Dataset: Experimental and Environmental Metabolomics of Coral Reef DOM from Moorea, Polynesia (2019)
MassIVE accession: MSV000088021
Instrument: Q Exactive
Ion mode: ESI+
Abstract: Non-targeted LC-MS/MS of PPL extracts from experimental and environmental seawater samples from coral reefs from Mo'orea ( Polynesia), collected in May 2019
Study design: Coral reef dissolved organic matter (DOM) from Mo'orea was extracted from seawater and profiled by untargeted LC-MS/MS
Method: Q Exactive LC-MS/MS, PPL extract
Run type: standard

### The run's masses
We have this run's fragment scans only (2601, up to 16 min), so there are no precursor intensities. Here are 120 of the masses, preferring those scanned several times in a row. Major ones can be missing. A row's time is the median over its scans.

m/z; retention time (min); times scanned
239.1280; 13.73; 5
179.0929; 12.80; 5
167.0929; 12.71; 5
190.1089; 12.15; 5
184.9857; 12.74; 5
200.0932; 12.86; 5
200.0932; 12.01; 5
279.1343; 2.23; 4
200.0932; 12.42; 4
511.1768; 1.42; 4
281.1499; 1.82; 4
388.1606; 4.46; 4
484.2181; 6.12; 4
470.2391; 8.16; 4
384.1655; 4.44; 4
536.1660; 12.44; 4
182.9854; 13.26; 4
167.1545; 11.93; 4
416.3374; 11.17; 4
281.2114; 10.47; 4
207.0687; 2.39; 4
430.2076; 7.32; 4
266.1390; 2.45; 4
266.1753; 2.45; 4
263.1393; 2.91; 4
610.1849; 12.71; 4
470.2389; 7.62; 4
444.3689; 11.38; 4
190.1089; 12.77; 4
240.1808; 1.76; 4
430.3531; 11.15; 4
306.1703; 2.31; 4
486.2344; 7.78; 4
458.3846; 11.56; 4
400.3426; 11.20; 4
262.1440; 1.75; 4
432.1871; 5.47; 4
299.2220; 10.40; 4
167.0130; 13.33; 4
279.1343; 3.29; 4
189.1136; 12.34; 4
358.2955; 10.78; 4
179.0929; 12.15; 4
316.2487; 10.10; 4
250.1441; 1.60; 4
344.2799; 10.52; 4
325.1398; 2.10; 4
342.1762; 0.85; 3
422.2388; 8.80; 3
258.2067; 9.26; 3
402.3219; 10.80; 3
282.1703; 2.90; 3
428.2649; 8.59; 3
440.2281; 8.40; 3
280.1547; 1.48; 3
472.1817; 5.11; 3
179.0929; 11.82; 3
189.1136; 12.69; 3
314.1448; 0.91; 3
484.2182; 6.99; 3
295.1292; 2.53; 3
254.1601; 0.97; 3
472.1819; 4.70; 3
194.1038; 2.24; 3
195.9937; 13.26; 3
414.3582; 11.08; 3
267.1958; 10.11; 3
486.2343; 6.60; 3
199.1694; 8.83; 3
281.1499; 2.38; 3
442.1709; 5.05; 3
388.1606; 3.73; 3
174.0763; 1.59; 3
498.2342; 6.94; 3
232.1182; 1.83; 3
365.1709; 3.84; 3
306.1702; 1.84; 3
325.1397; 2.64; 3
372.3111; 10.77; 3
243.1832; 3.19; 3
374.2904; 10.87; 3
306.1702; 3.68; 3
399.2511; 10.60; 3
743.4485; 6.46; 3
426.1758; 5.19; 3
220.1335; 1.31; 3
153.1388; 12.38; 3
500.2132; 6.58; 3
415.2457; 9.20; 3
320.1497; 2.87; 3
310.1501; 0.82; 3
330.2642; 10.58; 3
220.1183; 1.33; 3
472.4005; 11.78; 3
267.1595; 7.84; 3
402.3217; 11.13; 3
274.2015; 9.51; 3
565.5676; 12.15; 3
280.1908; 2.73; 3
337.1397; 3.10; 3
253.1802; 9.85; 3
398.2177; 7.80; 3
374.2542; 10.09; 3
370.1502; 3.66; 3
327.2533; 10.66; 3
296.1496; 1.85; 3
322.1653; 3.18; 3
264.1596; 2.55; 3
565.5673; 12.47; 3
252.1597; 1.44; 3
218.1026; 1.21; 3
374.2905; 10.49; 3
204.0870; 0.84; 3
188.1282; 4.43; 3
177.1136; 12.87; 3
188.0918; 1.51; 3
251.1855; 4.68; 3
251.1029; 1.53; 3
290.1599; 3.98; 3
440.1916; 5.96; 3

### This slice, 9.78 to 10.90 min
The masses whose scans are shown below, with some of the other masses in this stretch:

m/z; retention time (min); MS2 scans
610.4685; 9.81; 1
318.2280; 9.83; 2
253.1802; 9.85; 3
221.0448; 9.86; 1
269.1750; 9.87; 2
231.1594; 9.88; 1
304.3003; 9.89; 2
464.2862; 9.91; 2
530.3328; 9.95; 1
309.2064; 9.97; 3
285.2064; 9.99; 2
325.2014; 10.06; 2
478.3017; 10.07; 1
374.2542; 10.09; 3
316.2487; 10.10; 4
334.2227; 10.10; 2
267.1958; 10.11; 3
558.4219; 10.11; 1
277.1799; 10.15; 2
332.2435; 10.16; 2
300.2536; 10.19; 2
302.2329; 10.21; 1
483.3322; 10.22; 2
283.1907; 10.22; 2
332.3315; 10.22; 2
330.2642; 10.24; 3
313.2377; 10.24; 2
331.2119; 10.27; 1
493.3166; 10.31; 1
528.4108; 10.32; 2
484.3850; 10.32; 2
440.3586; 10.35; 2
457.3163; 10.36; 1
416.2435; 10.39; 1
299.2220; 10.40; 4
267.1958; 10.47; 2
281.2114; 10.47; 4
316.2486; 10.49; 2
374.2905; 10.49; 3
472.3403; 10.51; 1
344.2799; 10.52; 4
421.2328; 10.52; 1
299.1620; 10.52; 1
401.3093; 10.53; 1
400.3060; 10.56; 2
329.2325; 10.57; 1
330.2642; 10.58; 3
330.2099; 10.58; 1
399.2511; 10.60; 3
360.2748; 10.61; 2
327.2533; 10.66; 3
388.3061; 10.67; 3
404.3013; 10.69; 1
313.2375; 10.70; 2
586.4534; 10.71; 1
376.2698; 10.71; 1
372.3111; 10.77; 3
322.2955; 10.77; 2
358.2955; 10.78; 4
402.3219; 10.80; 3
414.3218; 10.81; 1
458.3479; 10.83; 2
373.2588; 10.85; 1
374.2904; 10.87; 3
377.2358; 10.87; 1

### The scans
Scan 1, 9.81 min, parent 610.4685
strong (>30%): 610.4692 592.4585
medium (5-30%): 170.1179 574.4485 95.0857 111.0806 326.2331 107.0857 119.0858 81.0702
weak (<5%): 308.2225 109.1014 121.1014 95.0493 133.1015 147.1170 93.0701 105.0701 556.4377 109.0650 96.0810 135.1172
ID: Best ion formula, uncertain: C35H64NO7+. Confidence 0.86.
Possible structures for C35H63NO7 [M+H]+ (probability):
  13% CCCCCCCCCCCCC(O)C1CCC(C(O)CCCCC(CCCCCC(O)CC2=CC(C)OC2=O)=NO)O1
  87% something else
Fragment ions:
  m/z 81.0702 C6H9+
  m/z 93.0701 C7H9+
  m/z 95.0493 C6H7O+
  m/z 95.0857 C7H11+
  m/z 96.0810 C6H10N+
  m/z 105.0701 C8H9+
  m/z 107.0857 C8H11+
  m/z 109.0650 C7H9O+
  m/z 109.1014 C8H13+
  m/z 111.0806 C7H11O+
  m/z 119.0858 C9H11+
  m/z 121.1014 C9H13+
  m/z 133.1015 C10H13+
  m/z 135.1172 C10H15+
  m/z 147.1170 C11H15+
  m/z 170.1179 C9H16NO2+
  m/z 308.2225 C18H30NO3+
  m/z 326.2331 C18H32NO4+
  m/z 556.4377 C35H58NO4+
  m/z 574.4485 C35H60NO5+
  m/z 592.4585 C35H62NO6+
  m/z 610.4692 precursor

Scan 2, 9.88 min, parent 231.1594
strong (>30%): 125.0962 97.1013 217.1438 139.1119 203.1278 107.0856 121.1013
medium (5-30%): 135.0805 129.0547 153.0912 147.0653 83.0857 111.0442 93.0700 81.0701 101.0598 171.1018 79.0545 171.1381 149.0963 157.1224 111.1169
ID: Ion C12H23O4+, likely [M+H]+ of C12H22O4; structure open. Confidence 0.97. Class: Fatty Acyls.
Fragment ions:
  m/z 79.0545 C6H7+
  m/z 81.0701 C6H9+
  m/z 83.0857 C6H11+
  m/z 93.0700 C7H9+
  m/z 97.1013 C7H13+
  m/z 101.0598 C5H9O2+
  m/z 107.0856 C8H11+
  m/z 111.0442 C6H7O2+
  m/z 111.1169 C8H15+
  m/z 121.1013 C9H13+
  m/z 125.0962 C8H13O+
  m/z 129.0547 C6H9O3+
  m/z 135.0805 C9H11O+
  m/z 139.1119 C9H15O+
  m/z 147.0653 C6H11O4+
  m/z 149.0963 C10H13O+
  m/z 153.0912 C9H13O2+
  m/z 157.1224 C9H17O2+
  m/z 171.1018 C9H15O3+
  m/z 171.1381 C10H19O2+
  m/z 203.1278 C10H19O4+
  m/z 217.1438 C11H21O4+

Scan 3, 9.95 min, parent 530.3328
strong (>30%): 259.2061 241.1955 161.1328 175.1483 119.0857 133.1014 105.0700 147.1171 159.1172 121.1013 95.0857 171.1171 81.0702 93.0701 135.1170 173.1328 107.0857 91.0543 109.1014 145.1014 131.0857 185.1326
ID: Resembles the [M+NH4]+ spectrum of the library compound (C=C1C(OC2OC(CO)C(O)C(O)C2O)CC2C(C)(C)C(O)CCC2(C)C1CCC(C)=CCO, m/z 502.3374); the precursor differs by +CO. So [M+NH4]+ of C27H44O9. The formula is firmer than the structure.
Fragment ions:
  m/z 81.0702 C6H9+
  m/z 91.0543 C7H7+
  m/z 93.0701 C7H9+
  m/z 95.0857 C7H11+
  m/z 105.0700 C8H9+
  m/z 107.0857 C8H11+
  m/z 109.1014 C8H13+
  m/z 119.0857 C9H11+
  m/z 121.1013 C9H13+
  m/z 131.0857 C10H11+
  m/z 133.1014 C10H13+
  m/z 135.1170 C10H15+
  m/z 145.1014 C11H13+
  m/z 147.1171 C11H15+
  m/z 159.1172 C12H15+
  m/z 161.1328 C12H17+
  m/z 171.1171 C13H15+
  m/z 173.1328 C13H17+
  m/z 175.1483 C13H19+
  m/z 185.1326 C14H17+
  m/z 241.1955 C18H25+

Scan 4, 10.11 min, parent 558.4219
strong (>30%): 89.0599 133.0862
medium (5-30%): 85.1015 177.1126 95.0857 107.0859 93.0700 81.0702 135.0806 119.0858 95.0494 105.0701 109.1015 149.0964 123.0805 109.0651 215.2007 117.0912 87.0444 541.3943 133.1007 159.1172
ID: Ion C27H60NO10+, likely [M+NH4]+ of C27H56O10; structure open. Confidence 0.96. Class: Organooxygen compounds.
Possible structures for C27H56O10 [M+NH4]+ (probability):
  19% CCCCCCCCCOCCOCCOCCOCCOCCOCCOCCOCCOCCO
  81% something else
Fragment ions:
  m/z 81.0702 C6H9+
  m/z 85.1015 C6H13+
  m/z 87.0444 C4H7O2+
  m/z 89.0599 C4H9O2+
  m/z 93.0700 C7H9+
  m/z 95.0494 C6H7O+
  m/z 95.0857 C7H11+
  m/z 105.0701 C8H9+
  m/z 107.0859 C8H11+
  m/z 109.0651 C7H9O+
  m/z 109.1015 C8H13+
  m/z 117.0912 C6H13O2+
  m/z 119.0858 C9H11+
  m/z 123.0805 C8H11O+
  m/z 133.0862 C6H13O3+
  m/z 133.1007 C10H13+
  m/z 135.0806 C9H11O+
  m/z 149.0964 C10H13O+
  m/z 159.1172 C12H15+
  m/z 177.1126 C8H17O4+
  m/z 215.2007 C13H27O2+
  m/z 541.3943 C27H57O10+

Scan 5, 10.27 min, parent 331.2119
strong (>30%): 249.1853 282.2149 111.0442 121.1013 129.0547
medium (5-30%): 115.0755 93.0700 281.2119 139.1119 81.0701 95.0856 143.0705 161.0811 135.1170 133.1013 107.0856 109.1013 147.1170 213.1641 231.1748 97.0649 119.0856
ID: Ion C17H31O6+, likely [M+H]+ of C17H30O6; structure open. Confidence 0.93.
Fragment ions:
  m/z 81.0701 C6H9+
  m/z 93.0700 C7H9+
  m/z 95.0856 C7H11+
  m/z 97.0649 C6H9O+
  m/z 107.0856 C8H11+
  m/z 109.1013 C8H13+
  m/z 111.0442 C6H7O2+
  m/z 115.0755 C6H11O2+
  m/z 119.0856 C9H11+
  m/z 121.1013 C9H13+
  m/z 129.0547 C6H9O3+
  m/z 133.1013 C10H13+
  m/z 135.1170 C10H15+
  m/z 139.1119 C9H15O+
  m/z 143.0705 C7H11O3+
  m/z 147.1170 C11H15+
  m/z 161.0811 C7H13O4+
  m/z 213.1641 C16H21+
  m/z 231.1748 C16H23O+
  m/z 249.1853 C16H25O2+

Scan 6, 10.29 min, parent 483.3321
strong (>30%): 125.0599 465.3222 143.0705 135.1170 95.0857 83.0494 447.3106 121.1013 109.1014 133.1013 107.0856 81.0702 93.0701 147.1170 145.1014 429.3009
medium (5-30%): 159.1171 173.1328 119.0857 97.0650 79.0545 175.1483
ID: Ion formula C27H47O7+; adduct and structure open. Confidence 0.99.
Fragment ions:
  m/z 79.0545 C6H7+
  m/z 81.0702 C6H9+
  m/z 83.0494 C5H7O+
  m/z 93.0701 C7H9+
  m/z 95.0857 C7H11+
  m/z 97.0650 C6H9O+
  m/z 107.0856 C8H11+
  m/z 109.1014 C8H13+
  m/z 119.0857 C9H11+
  m/z 121.1013 C9H13+
  m/z 125.0599 C7H9O2+
  m/z 133.1013 C10H13+
  m/z 135.1170 C10H15+
  m/z 143.0705 C7H11O3+
  m/z 145.1014 C11H13+
  m/z 147.1170 C11H15+
  m/z 159.1171 C12H15+
  m/z 173.1328 C13H17+
  m/z 175.1483 C13H19+
  m/z 429.3009 C27H41O4+
  m/z 447.3106 C27H43O5+
  m/z 465.3222 C27H45O6+

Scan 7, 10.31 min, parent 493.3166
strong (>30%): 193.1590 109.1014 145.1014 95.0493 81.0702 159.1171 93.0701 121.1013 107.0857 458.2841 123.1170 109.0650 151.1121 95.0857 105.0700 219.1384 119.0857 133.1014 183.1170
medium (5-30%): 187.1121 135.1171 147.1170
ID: Ion formula C28H45O7+; adduct and structure open. Confidence 1.00.
Fragment ions:
  m/z 81.0702 C6H9+
  m/z 93.0701 C7H9+
  m/z 95.0493 C6H7O+
  m/z 95.0857 C7H11+
  m/z 105.0700 C8H9+
  m/z 107.0857 C8H11+
  m/z 109.0650 C7H9O+
  m/z 109.1014 C8H13+
  m/z 119.0857 C9H11+
  m/z 121.1013 C9H13+
  m/z 123.1170 C9H15+
  m/z 133.1014 C10H13+
  m/z 135.1171 C10H15+
  m/z 145.1014 C11H13+
  m/z 147.1170 C11H15+
  m/z 151.1121 C10H15O+
  m/z 159.1171 C12H15+
  m/z 183.1170 C14H15+
  m/z 187.1121 C13H15O+
  m/z 193.1590 C13H21O+
  m/z 219.1384 C14H19O2+

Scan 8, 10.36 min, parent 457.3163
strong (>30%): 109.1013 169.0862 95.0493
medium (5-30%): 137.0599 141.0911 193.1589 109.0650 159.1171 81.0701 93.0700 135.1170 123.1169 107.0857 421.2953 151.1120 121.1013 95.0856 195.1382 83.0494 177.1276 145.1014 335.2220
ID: Best ion formula, uncertain: C25H45O7+. Confidence 0.80.
Fragment ions:
  m/z 81.0701 C6H9+
  m/z 83.0494 C5H7O+
  m/z 93.0700 C7H9+
  m/z 95.0493 C6H7O+
  m/z 95.0856 C7H11+
  m/z 107.0857 C8H11+
  m/z 109.0650 C7H9O+
  m/z 109.1013 C8H13+
  m/z 121.1013 C9H13+
  m/z 123.1169 C9H15+
  m/z 135.1170 C10H15+
  m/z 137.0599 C8H9O2+
  m/z 141.0911 C8H13O2+
  m/z 145.1014 C11H13+
  m/z 151.1120 C10H15O+
  m/z 159.1171 C12H15+
  m/z 169.0862 C9H13O3+
  m/z 177.1276 C12H17O+
  m/z 193.1589 C13H21O+
  m/z 195.1382 C12H19O2+
  m/z 421.2953 C25H41O5+

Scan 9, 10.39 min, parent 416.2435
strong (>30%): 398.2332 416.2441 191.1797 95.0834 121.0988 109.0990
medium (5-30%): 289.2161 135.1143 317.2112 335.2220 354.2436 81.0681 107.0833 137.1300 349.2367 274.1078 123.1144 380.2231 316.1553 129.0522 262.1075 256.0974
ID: Ion formula C24H34NO5+; adduct and structure open. Confidence 0.99.
Fragment ions:
  m/z 191.1797 C14H23+
  m/z 256.0974 C15H14NO3+
  m/z 262.1075 C14H16NO4+
  m/z 274.1078 C15H16NO4+
  m/z 289.2161 C19H29O2+
  m/z 316.1553 C18H22NO4+
  m/z 317.2112 C20H29O3+
  m/z 335.2220 C20H31O4+
  m/z 349.2367 C21H33O4+
  m/z 354.2436 C23H32NO2+
  m/z 380.2231 C24H30NO3+
  m/z 398.2332 C24H32NO4+
  m/z 416.2441 precursor

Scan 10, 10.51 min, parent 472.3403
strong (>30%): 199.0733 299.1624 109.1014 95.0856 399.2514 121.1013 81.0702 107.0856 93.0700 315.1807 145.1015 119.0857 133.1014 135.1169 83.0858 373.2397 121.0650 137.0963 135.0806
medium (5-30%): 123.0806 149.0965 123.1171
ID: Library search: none. No formula scored well. Fragments with one fitting formula: 149.0965 C10H13O+, 145.1015 C11H13+, 137.0963 C9H13O+, 135.1169 C10H15+, 135.0806 C9H11O+, 133.1014 C10H13+, 123.1171 C9H15+, 123.0806 C8H11O+, 121.1013 C9H13+, 121.0650 C8H9O+, 119.0857 C9H11+, 109.1014 C8H13+, 107.0856 C8H11+, 95.0856 C7H11+, 93.0700 C7H9+, 83.0858 C6H11+, 81.0702 C6H9+.

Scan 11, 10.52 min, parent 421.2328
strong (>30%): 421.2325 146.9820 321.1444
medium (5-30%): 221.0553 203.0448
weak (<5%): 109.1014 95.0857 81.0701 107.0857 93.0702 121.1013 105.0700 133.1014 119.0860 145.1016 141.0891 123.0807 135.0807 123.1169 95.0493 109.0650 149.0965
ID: Ion C18H39NaO7P+, likely [M+Na]+ of C18H39O7P; structure open. Confidence 0.94. Class: Organic phosphoric acids and derivatives.
Possible structures for C18H39O7P [M+Na]+ (probability):
  16% Tri(butoxyethyl)phosphate, CCCCOCCOP(=O)(OCCOCCCC)OCCOCCCC
  84% something else
Fragment ions:
  m/z 81.0701 C6H9+
  m/z 93.0702 C7H9+
  m/z 95.0493 C6H7O+
  m/z 95.0857 C7H11+
  m/z 105.0700 C8H9+
  m/z 107.0857 C8H11+
  m/z 109.0650 C7H9O+
  m/z 109.1014 C8H13+
  m/z 119.0860 C9H11+
  m/z 121.1013 C9H13+
  m/z 123.0807 C8H11O+
  m/z 123.1169 C9H15+
  m/z 133.1014 C10H13+
  m/z 135.0807 C9H11O+
  m/z 141.0891 C6H14NaO2+
  m/z 145.1016 C11H13+
  m/z 146.9820 C2H5NaO4P+
  m/z 149.0965 C10H13O+
  m/z 203.0448 C6H13NaO4P+
  m/z 221.0553 C6H15NaO5P+
  m/z 321.1444 C12H27NaO6P+
  m/z 421.2325 precursor

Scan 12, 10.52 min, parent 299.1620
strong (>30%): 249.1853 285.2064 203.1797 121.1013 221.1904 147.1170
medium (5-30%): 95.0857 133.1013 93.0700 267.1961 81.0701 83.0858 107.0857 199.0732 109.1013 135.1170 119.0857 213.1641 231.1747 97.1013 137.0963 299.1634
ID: Ion formula C12H28O6P+; adduct and structure open. This scan alone may not settle the call. Confidence 0.98.
Fragment ions:
  m/z 81.0701 C6H9+
  m/z 83.0858 C6H11+
  m/z 93.0700 C7H9+
  m/z 95.0857 C7H11+
  m/z 97.1013 C7H13+
  m/z 107.0857 C8H11+
  m/z 109.1013 C8H13+
  m/z 119.0857 C9H11+
  m/z 121.1013 C9H13+
  m/z 133.1013 C10H13+
  m/z 135.1170 C10H15+
  m/z 137.0963 C9H13O+
  m/z 147.1170 C11H15+
  m/z 199.0732 C6H16O5P+
  m/z 299.1634 precursor

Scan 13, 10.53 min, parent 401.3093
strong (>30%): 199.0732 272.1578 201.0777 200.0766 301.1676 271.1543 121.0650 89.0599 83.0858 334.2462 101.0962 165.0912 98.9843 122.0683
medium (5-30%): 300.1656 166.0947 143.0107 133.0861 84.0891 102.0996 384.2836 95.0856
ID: Ion formula C22H42NO5+; adduct and structure open. The selected precursor is its M+1 isotope peak.

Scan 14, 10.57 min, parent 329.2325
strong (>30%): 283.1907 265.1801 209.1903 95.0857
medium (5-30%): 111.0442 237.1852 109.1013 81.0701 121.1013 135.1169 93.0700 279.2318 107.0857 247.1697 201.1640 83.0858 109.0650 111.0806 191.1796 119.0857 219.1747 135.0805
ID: Ion C18H33O5+, likely [M+H]+ of C18H32O5; structure open. Confidence 0.86.
Fragment ions:
  m/z 81.0701 C6H9+
  m/z 83.0858 C6H11+
  m/z 93.0700 C7H9+
  m/z 95.0857 C7H11+
  m/z 107.0857 C8H11+
  m/z 109.0650 C7H9O+
  m/z 109.1013 C8H13+
  m/z 111.0442 C6H7O2+
  m/z 111.0806 C7H11O+
  m/z 119.0857 C9H11+
  m/z 121.1013 C9H13+
  m/z 135.0805 C9H11O+
  m/z 135.1169 C10H15+
  m/z 191.1796 C14H23+
  m/z 201.1640 C15H21+
  m/z 209.1903 C14H25O+
  m/z 219.1747 C15H23O+
  m/z 237.1852 C15H25O2+
  m/z 247.1697 C16H23O2+
  m/z 265.1801 C16H25O3+
  m/z 283.1907 C16H27O4+

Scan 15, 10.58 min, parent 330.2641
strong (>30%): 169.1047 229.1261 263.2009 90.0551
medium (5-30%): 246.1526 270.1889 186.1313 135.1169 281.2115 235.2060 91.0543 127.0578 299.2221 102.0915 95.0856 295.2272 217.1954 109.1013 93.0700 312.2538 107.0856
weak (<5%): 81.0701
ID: Best ion formula, uncertain: C18H36NO4+. Much of the strong signal is not assigned to this ion.

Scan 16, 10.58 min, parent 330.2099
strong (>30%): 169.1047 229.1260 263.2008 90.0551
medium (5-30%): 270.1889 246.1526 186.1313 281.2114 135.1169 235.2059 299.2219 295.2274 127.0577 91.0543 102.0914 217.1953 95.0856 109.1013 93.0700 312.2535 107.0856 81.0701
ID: Ion C17H32NO3S+, likely [M+H]+ of C17H31NO3S; structure open. Confidence 0.90.
Fragment ions:
  m/z 81.0701 C6H9+
  m/z 90.0551 C3H8NO2+
  m/z 91.0543 C7H7+
  m/z 93.0700 C7H9+
  m/z 95.0856 C7H11+
  m/z 102.0914 C5H12NO+
  m/z 107.0856 C8H11+
  m/z 109.1013 C8H13+
  m/z 127.0577 C7H11S+
  m/z 135.1169 C10H15+
  m/z 169.1047 C10H17S+
  m/z 186.1313 C10H20NS+
  m/z 217.1953 C16H25+
  m/z 229.1260 C12H21O2S+
  m/z 235.2059 C16H27O+
  m/z 246.1526 C12H24NO2S+
  m/z 263.2008 C17H27O2+
  m/z 270.1889 C15H28NOS+
  m/z 281.2114 C17H29O3+

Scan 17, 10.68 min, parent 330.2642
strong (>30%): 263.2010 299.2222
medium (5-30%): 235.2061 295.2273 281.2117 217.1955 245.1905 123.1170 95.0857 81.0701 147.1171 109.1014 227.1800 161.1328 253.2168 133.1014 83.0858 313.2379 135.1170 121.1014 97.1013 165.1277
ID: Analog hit: Nephrosteranic acid | CCCCCCCCCCCC1OC(=O)C(C)C1C(=O)O | [M+NH4]+ | delta +14.0157 | +CH2. So [M+NH4]+ of C18H32O4. The link is tentative.
Fragment ions:
  m/z 81.0701 C6H9+
  m/z 83.0858 C6H11+
  m/z 95.0857 C7H11+
  m/z 97.1013 C7H13+
  m/z 109.1014 C8H13+
  m/z 121.1014 C9H13+
  m/z 123.1170 C9H15+
  m/z 133.1014 C10H13+
  m/z 135.1170 C10H15+
  m/z 147.1171 C11H15+
  m/z 161.1328 C12H17+
  m/z 217.1955 C16H25+
  m/z 235.2061 C16H27O+
  m/z 245.1905 C17H25O+
  m/z 253.2168 C16H29O2+
  m/z 263.2010 C17H27O2+
  m/z 281.2117 C17H29O3+
  m/z 295.2273 C18H31O3+
  m/z 299.2222 C17H31O4+
  m/z 313.2379 C18H33O4+

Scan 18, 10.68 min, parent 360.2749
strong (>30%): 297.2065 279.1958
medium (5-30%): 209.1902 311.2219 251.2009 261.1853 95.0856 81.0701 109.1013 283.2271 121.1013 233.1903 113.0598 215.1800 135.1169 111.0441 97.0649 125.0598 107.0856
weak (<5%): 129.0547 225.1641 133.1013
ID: Ion formula C19H38NO5+; adduct and structure open. Confidence 1.00.
Fragment ions:
  m/z 81.0701 C6H9+
  m/z 95.0856 C7H11+
  m/z 97.0649 C6H9O+
  m/z 107.0856 C8H11+
  m/z 109.1013 C8H13+
  m/z 111.0441 C6H7O2+
  m/z 113.0598 C6H9O2+
  m/z 121.1013 C9H13+
  m/z 125.0598 C7H9O2+
  m/z 129.0547 C6H9O3+
  m/z 133.1013 C10H13+
  m/z 135.1169 C10H15+
  m/z 209.1902 C14H25O+
  m/z 215.1800 C16H23+
  m/z 233.1903 C16H25O+
  m/z 251.2009 C16H27O2+
  m/z 261.1853 C17H25O2+
  m/z 279.1958 C17H27O3+
  m/z 283.2271 C17H31O3+
  m/z 297.2065 C17H29O4+
  m/z 311.2219 C18H31O4+

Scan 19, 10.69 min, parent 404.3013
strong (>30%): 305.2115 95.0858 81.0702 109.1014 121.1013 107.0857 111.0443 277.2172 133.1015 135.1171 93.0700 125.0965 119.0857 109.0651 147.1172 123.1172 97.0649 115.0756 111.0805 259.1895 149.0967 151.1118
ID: Ion C21H42NO6+, likely [M+NH4]+ of C21H38O6; structure open. Confidence 0.97.
Fragment ions:
  m/z 81.0702 C6H9+
  m/z 93.0700 C7H9+
  m/z 95.0858 C7H11+
  m/z 97.0649 C6H9O+
  m/z 107.0857 C8H11+
  m/z 109.0651 C7H9O+
  m/z 109.1014 C8H13+
  m/z 111.0443 C6H7O2+
  m/z 111.0805 C7H11O+
  m/z 115.0756 C6H11O2+
  m/z 119.0857 C9H11+
  m/z 121.1013 C9H13+
  m/z 123.1172 C9H15+
  m/z 125.0965 C8H13O+
  m/z 133.1015 C10H13+
  m/z 135.1171 C10H15+
  m/z 147.1172 C11H15+
  m/z 149.0967 C10H13O+
  m/z 151.1118 C10H15O+
  m/z 277.2172 C18H29O2+
  m/z 305.2115 C19H29O3+

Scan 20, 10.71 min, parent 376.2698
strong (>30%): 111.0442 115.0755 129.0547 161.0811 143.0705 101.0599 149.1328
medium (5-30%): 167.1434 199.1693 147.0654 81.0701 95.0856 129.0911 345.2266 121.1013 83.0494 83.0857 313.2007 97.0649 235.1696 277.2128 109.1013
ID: Ion C19H38NO6+, likely [M+NH4]+ of C19H34O6; structure open. Confidence 0.98.
Fragment ions:
  m/z 81.0701 C6H9+
  m/z 83.0494 C5H7O+
  m/z 83.0857 C6H11+
  m/z 95.0856 C7H11+
  m/z 97.0649 C6H9O+
  m/z 101.0599 C5H9O2+
  m/z 109.1013 C8H13+
  m/z 111.0442 C6H7O2+
  m/z 115.0755 C6H11O2+
  m/z 121.1013 C9H13+
  m/z 129.0547 C6H9O3+
  m/z 129.0911 C7H13O2+
  m/z 143.0705 C7H11O3+
  m/z 147.0654 C6H11O4+
  m/z 149.1328 C11H17+
  m/z 161.0811 C7H13O4+
  m/z 167.1434 C11H19O+
  m/z 199.1693 C12H23O2+
  m/z 313.2007 C17H29O5+
  m/z 345.2266 C18H33O6+

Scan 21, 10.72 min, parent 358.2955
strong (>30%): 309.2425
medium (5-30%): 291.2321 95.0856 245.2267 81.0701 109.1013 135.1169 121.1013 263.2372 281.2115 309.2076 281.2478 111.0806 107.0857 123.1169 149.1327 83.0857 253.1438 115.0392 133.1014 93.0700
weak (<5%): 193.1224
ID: Ion C20H40NO4+, likely [M+NH4]+ of C20H36O4; structure open. Confidence 0.98.
Fragment ions:
  m/z 81.0701 C6H9+
  m/z 83.0857 C6H11+
  m/z 93.0700 C7H9+
  m/z 95.0856 C7H11+
  m/z 107.0857 C8H11+
  m/z 109.1013 C8H13+
  m/z 111.0806 C7H11O+
  m/z 115.0392 C5H7O3+
  m/z 121.1013 C9H13+
  m/z 123.1169 C9H15+
  m/z 133.1014 C10H13+
  m/z 135.1169 C10H15+
  m/z 149.1327 C11H17+
  m/z 193.1224 C12H17O2+
  m/z 245.2267 C18H29+
  m/z 263.2372 C18H31O+
  m/z 281.2115 C17H29O3+
  m/z 281.2478 C18H33O2+
  m/z 291.2321 C19H31O2+
  m/z 309.2425 C19H33O3+

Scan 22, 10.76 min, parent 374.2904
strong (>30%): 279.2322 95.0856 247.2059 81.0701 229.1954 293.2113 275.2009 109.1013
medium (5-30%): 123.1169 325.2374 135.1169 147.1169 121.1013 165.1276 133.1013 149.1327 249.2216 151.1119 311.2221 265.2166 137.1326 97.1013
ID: Ion formula C20H40NO5+; adduct and structure open. Confidence 1.00.
Fragment ions:
  m/z 81.0701 C6H9+
  m/z 95.0856 C7H11+
  m/z 97.1013 C7H13+
  m/z 109.1013 C8H13+
  m/z 121.1013 C9H13+
  m/z 123.1169 C9H15+
  m/z 133.1013 C10H13+
  m/z 135.1169 C10H15+
  m/z 137.1326 C10H17+
  m/z 147.1169 C11H15+
  m/z 149.1327 C11H17+
  m/z 151.1119 C10H15O+
  m/z 165.1276 C11H17O+
  m/z 229.1954 C17H25+
  m/z 247.2059 C17H27O+
  m/z 249.2216 C17H29O+
  m/z 265.2166 C17H29O2+
  m/z 275.2009 C18H27O2+
  m/z 279.2322 C18H31O2+
  m/z 293.2113 C18H29O3+
  m/z 311.2221 C18H31O4+
  m/z 325.2374 C19H33O4+

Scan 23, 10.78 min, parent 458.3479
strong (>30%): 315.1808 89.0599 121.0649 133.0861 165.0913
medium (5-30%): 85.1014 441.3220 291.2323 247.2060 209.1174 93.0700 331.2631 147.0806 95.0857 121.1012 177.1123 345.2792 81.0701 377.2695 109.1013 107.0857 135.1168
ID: Ion formula C25H48NO6+; adduct and structure open. Confidence 1.00.
Fragment ions:
  m/z 81.0701 C6H9+
  m/z 85.1014 C6H13+
  m/z 93.0700 C7H9+
  m/z 95.0857 C7H11+
  m/z 107.0857 C8H11+
  m/z 109.1013 C8H13+
  m/z 121.0649 C8H9O+
  m/z 121.1012 C9H13+
  m/z 135.1168 C10H15+
  m/z 147.0806 C10H11O+
  m/z 165.0913 C10H13O2+
  m/z 209.1174 C12H17O3+
  m/z 247.2060 C17H27O+
  m/z 315.1808 C16H27O6+
  m/z 331.2631 C22H35O2+
  m/z 345.2792 C23H37O2+
  m/z 377.2695 C23H37O4+
  m/z 441.3220 C25H45O6+

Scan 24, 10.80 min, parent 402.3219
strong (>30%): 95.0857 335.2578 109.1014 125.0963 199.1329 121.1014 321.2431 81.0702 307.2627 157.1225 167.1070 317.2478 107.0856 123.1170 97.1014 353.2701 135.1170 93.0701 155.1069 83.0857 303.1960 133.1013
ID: Ion formula C22H44NO5+; adduct and structure open. Confidence 0.91.
Fragment ions:
  m/z 81.0702 C6H9+
  m/z 83.0857 C6H11+
  m/z 93.0701 C7H9+
  m/z 95.0857 C7H11+
  m/z 97.1014 C7H13+
  m/z 107.0856 C8H11+
  m/z 109.1014 C8H13+
  m/z 121.1014 C9H13+
  m/z 123.1170 C9H15+
  m/z 125.0963 C8H13O+
  m/z 133.1013 C10H13+
  m/z 135.1170 C10H15+
  m/z 155.1069 C9H15O2+
  m/z 157.1225 C9H17O2+
  m/z 167.1070 C10H15O2+
  m/z 199.1329 C11H19O3+
  m/z 307.2627 C20H35O2+
  m/z 317.2478 C21H33O2+
  m/z 321.2431 C20H33O3+
  m/z 335.2578 C21H35O3+
  m/z 353.2701 C21H37O4+

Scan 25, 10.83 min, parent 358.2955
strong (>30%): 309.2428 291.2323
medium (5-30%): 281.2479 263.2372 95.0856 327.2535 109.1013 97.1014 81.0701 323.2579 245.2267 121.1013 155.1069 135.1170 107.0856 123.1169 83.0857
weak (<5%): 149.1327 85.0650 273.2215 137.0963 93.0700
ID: Ion formula C20H40NO4+; adduct and structure open. Confidence 1.00.
Fragment ions:
  m/z 81.0701 C6H9+
  m/z 83.0857 C6H11+
  m/z 85.0650 C5H9O+
  m/z 93.0700 C7H9+
  m/z 95.0856 C7H11+
  m/z 97.1014 C7H13+
  m/z 107.0856 C8H11+
  m/z 109.1013 C8H13+
  m/z 121.1013 C9H13+
  m/z 123.1169 C9H15+
  m/z 135.1170 C10H15+
  m/z 137.0963 C9H13O+
  m/z 149.1327 C11H17+
  m/z 155.1069 C9H15O2+
  m/z 245.2267 C18H29+
  m/z 263.2372 C18H31O+
  m/z 273.2215 C19H29O+
  m/z 281.2479 C18H33O2+
  m/z 291.2323 C19H31O2+
  m/z 309.2428 C19H33O3+
  m/z 323.2579 C20H35O3+
  m/z 327.2535 C19H35O4+

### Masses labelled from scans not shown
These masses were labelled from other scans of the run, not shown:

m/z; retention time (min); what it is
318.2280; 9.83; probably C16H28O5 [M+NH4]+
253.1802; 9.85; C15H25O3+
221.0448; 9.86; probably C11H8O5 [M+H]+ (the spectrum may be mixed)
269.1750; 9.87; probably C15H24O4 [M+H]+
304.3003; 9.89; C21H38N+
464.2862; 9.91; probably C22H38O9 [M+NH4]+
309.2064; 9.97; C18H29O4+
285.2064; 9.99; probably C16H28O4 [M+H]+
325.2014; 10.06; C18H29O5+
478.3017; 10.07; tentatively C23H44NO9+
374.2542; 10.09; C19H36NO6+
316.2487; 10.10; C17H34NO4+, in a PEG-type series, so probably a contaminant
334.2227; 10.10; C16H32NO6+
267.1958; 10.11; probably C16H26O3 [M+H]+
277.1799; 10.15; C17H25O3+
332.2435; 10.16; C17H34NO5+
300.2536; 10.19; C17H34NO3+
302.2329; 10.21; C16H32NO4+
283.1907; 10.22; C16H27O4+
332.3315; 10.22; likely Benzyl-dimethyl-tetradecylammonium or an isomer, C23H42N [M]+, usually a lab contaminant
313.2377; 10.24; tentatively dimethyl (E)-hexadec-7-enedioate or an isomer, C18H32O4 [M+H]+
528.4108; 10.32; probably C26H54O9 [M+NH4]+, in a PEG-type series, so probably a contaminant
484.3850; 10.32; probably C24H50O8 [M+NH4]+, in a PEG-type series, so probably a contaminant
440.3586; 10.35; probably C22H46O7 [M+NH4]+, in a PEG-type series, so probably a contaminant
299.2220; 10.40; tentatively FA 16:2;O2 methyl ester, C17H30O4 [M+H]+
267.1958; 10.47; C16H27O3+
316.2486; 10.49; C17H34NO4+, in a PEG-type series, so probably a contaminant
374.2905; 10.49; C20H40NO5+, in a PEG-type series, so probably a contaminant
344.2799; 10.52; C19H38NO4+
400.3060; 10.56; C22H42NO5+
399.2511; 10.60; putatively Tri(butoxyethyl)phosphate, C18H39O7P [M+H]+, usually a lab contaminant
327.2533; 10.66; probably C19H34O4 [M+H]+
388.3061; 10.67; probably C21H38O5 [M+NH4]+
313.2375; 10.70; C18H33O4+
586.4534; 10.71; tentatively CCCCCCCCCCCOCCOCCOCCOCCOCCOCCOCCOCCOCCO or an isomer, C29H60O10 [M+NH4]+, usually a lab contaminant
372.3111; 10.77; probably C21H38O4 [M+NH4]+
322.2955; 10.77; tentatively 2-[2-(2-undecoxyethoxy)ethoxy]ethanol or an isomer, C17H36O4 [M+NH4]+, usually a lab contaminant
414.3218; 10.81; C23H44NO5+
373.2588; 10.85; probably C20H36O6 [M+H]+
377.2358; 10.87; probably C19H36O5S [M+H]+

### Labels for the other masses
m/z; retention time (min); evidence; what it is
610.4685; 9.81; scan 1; tentatively C35H64NO7+
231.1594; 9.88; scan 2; probably C12H22O4 [M+H]+
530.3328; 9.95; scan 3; probably C27H44O9 [M+NH4]+
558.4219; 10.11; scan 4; probably C27H56O10 [M+NH4]+
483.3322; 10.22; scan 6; C27H47O7+
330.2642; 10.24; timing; probably [M+NH4]+ of the molecule that gives 313.2377 (tentatively dimethyl (E)-hexadec-7-enedioate or an isomer)
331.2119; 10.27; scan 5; probably C17H30O6 [M+H]+
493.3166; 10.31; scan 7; C28H45O7+
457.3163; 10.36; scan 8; tentatively C25H45O7+
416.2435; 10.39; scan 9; C24H34NO5+
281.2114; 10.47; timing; probably [M+H-H2O]+ of the molecule that gives 299.2220 (tentatively FA 16:2;O2 methyl ester)
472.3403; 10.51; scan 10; unknown
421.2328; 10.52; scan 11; probably C18H39O7P [M+Na]+
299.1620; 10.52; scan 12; probably C12H28O6P+
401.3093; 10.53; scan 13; perhaps an isotope peak of C22H42NO5+
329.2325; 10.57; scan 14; probably C18H32O5 [M+H]+
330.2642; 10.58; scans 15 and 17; probably C18H32O4 [M+NH4]+, in a PEG-type series, so probably a contaminant
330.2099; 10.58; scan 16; probably C17H31NO3S [M+H]+
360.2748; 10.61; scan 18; C19H38NO5+, in a PEG-type series, so probably a contaminant
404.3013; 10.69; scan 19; probably C21H38O6 [M+NH4]+, in a PEG-type series, so probably a contaminant
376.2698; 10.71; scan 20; probably C19H34O6 [M+NH4]+
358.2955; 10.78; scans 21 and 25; probably C20H36O4 [M+NH4]+
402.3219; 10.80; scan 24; C22H44NO5+
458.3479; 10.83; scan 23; C25H48NO6+
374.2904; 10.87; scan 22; C20H40NO5+, in a PEG-type series, so probably a contaminant

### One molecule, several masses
- At 10.24 min, 2 masses probably come from one molecule, tentatively dimethyl (E)-hexadec-7-enedioate or an isomer (C18H32O4): 313.2377 [M+H]+ and 330.2642 [M+NH4]+.
- At 10.40 min, 2 masses probably come from one molecule, tentatively FA 16:2;O2 methyl ester (C17H30O4): 299.2220 [M+H]+ and 281.2114 [M+H-H2O]+.